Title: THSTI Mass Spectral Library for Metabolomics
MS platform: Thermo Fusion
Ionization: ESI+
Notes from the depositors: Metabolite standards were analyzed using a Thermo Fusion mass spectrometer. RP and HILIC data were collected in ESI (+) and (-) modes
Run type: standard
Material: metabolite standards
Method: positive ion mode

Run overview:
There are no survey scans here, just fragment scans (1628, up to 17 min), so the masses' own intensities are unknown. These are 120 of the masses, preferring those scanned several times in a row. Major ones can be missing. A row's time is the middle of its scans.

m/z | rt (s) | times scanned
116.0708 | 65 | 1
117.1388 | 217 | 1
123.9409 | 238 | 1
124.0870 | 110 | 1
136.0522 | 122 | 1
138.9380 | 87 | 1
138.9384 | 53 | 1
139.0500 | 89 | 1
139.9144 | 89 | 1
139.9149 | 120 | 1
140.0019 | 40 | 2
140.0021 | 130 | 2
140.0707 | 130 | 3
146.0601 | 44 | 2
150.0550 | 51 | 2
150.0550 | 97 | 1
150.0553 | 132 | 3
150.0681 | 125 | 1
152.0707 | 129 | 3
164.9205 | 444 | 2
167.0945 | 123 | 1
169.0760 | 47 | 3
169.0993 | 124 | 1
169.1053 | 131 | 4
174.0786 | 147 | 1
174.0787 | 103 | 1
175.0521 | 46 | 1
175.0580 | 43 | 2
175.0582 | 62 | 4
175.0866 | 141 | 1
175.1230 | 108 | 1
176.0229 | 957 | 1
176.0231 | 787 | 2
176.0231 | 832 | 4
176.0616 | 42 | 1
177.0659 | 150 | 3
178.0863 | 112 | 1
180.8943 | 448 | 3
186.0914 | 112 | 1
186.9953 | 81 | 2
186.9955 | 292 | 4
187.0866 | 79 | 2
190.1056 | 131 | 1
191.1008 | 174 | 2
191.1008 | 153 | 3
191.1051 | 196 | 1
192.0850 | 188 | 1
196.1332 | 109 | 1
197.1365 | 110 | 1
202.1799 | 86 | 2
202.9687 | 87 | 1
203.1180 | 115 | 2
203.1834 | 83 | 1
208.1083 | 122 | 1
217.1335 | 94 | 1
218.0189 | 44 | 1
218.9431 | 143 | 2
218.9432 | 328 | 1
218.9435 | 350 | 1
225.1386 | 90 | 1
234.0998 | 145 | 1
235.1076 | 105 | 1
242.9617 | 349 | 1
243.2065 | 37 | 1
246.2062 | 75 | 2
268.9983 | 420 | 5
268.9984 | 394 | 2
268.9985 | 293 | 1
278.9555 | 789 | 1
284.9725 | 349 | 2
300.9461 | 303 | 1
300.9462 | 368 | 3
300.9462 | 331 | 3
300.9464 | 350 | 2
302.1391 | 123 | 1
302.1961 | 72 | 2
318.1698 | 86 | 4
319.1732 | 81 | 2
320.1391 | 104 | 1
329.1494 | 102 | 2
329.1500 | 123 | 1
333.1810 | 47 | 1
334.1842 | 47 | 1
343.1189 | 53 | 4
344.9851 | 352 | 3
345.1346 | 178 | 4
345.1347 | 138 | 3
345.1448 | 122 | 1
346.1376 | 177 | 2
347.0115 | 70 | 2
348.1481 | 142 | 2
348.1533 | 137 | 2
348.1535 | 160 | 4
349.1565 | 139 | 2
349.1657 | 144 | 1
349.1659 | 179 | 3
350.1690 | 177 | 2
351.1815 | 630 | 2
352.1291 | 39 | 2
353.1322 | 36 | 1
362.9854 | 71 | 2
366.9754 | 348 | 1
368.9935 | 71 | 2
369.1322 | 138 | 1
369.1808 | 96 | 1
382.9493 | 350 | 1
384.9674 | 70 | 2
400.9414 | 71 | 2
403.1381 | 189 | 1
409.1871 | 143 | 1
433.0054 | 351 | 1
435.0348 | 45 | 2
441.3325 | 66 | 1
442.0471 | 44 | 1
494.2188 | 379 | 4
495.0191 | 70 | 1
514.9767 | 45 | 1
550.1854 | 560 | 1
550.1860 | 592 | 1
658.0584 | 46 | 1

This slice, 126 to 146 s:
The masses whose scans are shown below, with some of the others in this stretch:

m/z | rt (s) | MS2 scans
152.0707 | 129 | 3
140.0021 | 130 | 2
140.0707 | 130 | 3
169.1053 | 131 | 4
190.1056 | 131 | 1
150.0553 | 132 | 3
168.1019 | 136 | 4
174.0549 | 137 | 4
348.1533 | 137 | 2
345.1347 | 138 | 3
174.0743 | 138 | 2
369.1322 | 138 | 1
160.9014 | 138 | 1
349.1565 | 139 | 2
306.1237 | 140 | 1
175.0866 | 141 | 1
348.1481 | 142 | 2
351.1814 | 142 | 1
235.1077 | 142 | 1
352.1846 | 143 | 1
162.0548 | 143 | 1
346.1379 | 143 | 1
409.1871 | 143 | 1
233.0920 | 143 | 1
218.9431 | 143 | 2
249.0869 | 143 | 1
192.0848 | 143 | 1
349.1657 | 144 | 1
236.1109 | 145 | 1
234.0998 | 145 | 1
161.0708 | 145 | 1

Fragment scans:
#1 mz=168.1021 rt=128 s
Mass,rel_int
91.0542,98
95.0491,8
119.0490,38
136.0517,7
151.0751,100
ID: The ion is C9H14NO2+. (p = 1.00).
Assigned peaks: 91.0542 = C7H7+; 95.0491 = C6H7O+; 119.0490 = C8H7O+; 151.0751 = C9H11O2+

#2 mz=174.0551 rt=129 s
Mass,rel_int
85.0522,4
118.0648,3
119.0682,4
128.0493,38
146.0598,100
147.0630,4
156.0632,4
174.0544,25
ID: C10H8NO2+; most likely C10H7NO2 as [M+H]+. No structure assigned. (p = 0.99).
Chance of each structure for C10H7NO2 [M+H]+: 2-quinolinecarboxylic acid, O=C(O)c1ccc2ccccc2n1, p=0.47; other, p=0.53
Assigned peaks: 128.0493 = C9H6N+; 146.0598 = C9H8NO+; 174.0544 = C10H8NO2+ precursor

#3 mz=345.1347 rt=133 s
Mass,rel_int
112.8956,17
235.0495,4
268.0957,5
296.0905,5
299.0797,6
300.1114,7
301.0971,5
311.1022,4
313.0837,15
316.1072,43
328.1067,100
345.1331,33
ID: Ion formula probably C20H17N4O2+.

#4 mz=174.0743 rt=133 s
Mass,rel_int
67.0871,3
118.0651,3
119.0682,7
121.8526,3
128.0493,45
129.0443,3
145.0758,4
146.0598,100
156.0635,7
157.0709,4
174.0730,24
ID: C10H9N2O+; most likely C10H8N2O as [M+H]+. No structure assigned. What was isolated is the M+1 isotope of that ion. (p = 0.82)

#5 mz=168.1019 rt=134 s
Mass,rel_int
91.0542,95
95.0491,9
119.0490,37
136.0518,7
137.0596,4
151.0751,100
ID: The ion is C9H14NO2+. (p = 1.00).
Assigned peaks: 91.0542 = C7H7+; 95.0491 = C6H7O+; 119.0490 = C8H7O+; 151.0751 = C9H11O2+

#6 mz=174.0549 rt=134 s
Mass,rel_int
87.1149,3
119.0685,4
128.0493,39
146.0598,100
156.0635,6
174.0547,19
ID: C10H8NO2+; most likely C10H7NO2 as [M+H]+. No structure assigned. (p = 0.98).
Chance of each structure for C10H7NO2 [M+H]+: 2-quinolinecarboxylic acid, O=C(O)c1ccc2ccccc2n1, p=0.47; other, p=0.53
Assigned peaks: 128.0493 = C9H6N+; 146.0598 = C9H8NO+; 174.0547 = C10H8NO2+ precursor

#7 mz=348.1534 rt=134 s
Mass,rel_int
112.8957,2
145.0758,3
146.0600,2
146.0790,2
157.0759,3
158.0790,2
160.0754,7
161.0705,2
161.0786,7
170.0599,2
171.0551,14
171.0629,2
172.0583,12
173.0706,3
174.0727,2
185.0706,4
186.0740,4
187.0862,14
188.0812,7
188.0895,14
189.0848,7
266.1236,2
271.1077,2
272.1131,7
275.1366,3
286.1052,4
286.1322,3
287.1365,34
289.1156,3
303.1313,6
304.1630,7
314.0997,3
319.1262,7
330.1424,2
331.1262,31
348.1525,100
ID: Ion formula probably C15H23N3NaO5+. A better scan would help confirm this. (p = 0.70).
Assigned peaks: 145.0758 = C9H9N2+; 146.0600 = C9H8NO+; 157.0759 = C10H9N2+; 158.0790 = C5H13NNaO3+; 160.0754 = C10H10NO+; 161.0705 = C9H9N2O+; 170.0599 = C11H8NO+; 171.0551 = C10H7N2O+; 171.0629 = C6H12NaO4+; 172.0583 = C5H11NNaO4+; 173.0706 = C10H9N2O+; 174.0727 = C5H13NNaO4+; 185.0706 = C11H9N2O+; 186.0740 = C6H13NNaO4+; 187.0862 = C11H11N2O+; 188.0812 = C10H10N3O+; 188.0895 = C6H15NNaO4+; 189.0848 = C5H14N2NaO4+; 271.1077 = C15H15N2O3+; 272.1131 = C13H17N2NaO3+•; 275.1366 = C13H20N2NaO3+; 286.1052 = C14H17NNaO4+; 287.1365 = C14H20N2NaO3+; 289.1156 = C13H18N2NaO4+; 303.1313 = C14H20N2NaO4+; 304.1630 = C14H23N3NaO3+; 319.1262 = C14H20N2NaO5+; 330.1424 = C15H21N3NaO4+; 331.1262 = C15H20N2NaO5+; 348.1525 = C15H23N3NaO5+ precursor

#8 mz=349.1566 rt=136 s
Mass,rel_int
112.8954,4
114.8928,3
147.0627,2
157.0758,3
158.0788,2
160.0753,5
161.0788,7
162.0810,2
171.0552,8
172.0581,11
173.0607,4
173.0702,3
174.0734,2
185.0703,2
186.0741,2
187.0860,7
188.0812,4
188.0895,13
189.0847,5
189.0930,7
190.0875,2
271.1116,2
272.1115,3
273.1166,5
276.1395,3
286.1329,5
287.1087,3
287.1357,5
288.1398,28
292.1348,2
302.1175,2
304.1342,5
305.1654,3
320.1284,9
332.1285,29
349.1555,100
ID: Ion formula probably C15H23N3NaO5+. What was isolated is the M+1 isotope of that ion.

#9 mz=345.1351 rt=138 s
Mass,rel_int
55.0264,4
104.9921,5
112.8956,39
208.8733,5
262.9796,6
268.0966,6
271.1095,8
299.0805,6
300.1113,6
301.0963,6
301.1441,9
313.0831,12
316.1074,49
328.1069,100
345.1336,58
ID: Ion formula probably C20H17N4O2+. (p = 0.58).
Assigned peaks: 299.0805 = C19H11N2O2+; 301.0963 = C19H13N2O2+; 301.1441 = C19H17N4+; 316.1074 = C19H14N3O2+; 328.1069 = C20H14N3O2+; 345.1336 = C20H17N4O2+ precursor

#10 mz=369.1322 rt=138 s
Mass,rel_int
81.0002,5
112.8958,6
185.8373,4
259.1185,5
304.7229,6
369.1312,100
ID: The ion is C20H18N4NaO2+. Another ion of the same compound would help confirm this.

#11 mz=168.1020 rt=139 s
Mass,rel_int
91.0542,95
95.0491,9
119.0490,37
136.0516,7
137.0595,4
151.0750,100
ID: The ion is C9H14NO2+. (p = 1.00).
Assigned peaks: 91.0542 = C7H7+; 95.0491 = C6H7O+; 119.0490 = C8H7O+; 151.0750 = C9H11O2+

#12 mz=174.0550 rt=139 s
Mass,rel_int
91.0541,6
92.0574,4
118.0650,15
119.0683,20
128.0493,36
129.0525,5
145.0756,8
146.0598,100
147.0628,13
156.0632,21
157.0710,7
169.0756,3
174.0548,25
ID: The ion is C10H8NO2+. Another ion of the same compound would help confirm this. (p = 0.95).
Assigned peaks: 91.0541 = C7H7+; 118.0650 = C8H8N+; 128.0493 = C9H6N+; 146.0598 = C9H8NO+; 174.0548 = C10H8NO2+ precursor

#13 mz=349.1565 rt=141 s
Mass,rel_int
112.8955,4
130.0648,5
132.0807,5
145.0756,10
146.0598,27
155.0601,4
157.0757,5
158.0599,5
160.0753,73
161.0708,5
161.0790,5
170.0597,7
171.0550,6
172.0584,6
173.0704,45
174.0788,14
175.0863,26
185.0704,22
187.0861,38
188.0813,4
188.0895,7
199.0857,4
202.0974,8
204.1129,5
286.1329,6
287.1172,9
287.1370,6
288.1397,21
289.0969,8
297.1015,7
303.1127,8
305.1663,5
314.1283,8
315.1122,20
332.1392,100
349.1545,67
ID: Ion formula probably C15H23N3NaO5+. What was isolated is the M+1 isotope of that ion. (p = 0.64)

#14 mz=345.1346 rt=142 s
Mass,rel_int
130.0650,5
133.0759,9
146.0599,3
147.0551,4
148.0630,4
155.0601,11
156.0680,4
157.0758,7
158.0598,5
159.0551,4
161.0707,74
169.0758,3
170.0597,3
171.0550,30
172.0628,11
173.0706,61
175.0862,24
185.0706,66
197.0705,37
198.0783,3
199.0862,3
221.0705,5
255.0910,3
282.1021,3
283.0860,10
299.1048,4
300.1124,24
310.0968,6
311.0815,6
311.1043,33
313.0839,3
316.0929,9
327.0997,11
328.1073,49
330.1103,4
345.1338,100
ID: The ion is C20H17N4O2+. (p = 0.98).
Assigned peaks: 130.0650 = C9H8N+; 133.0759 = C8H9N2+; 147.0551 = C8H7N2O+; 155.0601 = C10H7N2+; 157.0758 = C10H9N2+; 158.0598 = C10H8NO+; 159.0551 = C9H7N2O+; 161.0707 = C9H9N2O+; 169.0758 = C11H9N2+; 170.0597 = C11H8NO+; 171.0550 = C10H7N2O+; 172.0628 = C10H8N2O+•; 173.0706 = C10H9N2O+; 175.0862 = C10H11N2O+; 185.0706 = C11H9N2O+; 197.0705 = C12H9N2O+; 199.0862 = C12H11N2O+; 221.0705 = C14H9N2O+; 255.0910 = C18H11N2+; 282.1021 = C19H12N3+; 283.0860 = C19H11N2O+; 300.1124 = C19H14N3O+; 310.0968 = C20H12N3O+; 311.1043 = C20H13N3O+•; 327.0997 = C20H13N3O2+•; 328.1073 = C20H14N3O2+; 345.1338 = C20H17N4O2+ precursor

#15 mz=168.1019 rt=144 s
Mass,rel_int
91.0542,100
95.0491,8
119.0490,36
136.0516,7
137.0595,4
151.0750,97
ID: The ion is C9H14NO2+. (p = 1.00). Class: Phenols.
Assigned peaks: 91.0542 = C7H7+; 95.0491 = C6H7O+; 119.0490 = C8H7O+; 151.0750 = C9H11O2+

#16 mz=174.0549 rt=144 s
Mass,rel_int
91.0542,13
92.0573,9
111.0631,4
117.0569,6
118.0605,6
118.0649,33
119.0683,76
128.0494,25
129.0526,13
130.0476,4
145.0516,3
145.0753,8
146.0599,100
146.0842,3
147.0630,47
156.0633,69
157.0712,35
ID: The ion is C10H8NO2+. Another ion of the same compound would help confirm this.

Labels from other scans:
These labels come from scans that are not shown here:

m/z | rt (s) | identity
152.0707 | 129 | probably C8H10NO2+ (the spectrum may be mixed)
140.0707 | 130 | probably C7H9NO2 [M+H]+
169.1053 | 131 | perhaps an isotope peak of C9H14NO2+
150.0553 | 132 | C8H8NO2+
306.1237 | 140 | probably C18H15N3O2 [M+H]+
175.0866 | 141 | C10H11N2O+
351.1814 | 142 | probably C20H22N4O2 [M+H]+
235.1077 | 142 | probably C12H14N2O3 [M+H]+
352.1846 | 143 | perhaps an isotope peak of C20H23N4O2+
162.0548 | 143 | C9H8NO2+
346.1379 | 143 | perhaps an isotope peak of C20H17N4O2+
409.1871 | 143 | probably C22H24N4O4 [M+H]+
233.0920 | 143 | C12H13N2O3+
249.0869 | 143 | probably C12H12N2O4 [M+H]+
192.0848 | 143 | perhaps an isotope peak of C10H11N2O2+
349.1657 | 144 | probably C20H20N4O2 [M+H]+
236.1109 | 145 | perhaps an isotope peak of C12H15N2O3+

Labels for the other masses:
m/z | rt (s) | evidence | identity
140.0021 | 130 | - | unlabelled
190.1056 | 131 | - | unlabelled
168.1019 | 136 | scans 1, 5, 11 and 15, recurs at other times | C9H14NO2+ (perhaps background, or a peak's tail)
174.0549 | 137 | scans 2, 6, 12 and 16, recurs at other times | probably C10H7NO2 [M+H]+ (perhaps background, or a peak's tail)
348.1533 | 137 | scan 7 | tentatively C15H23N3NaO5+
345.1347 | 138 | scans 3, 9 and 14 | tentatively C20H17N4O2+
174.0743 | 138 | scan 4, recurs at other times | perhaps an isotope peak of C10H9N2O+ (perhaps background, or a peak's tail)
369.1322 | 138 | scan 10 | probably C20H18N4NaO2+
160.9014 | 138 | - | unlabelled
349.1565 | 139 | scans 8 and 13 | perhaps an isotope peak of C15H23N3NaO5+
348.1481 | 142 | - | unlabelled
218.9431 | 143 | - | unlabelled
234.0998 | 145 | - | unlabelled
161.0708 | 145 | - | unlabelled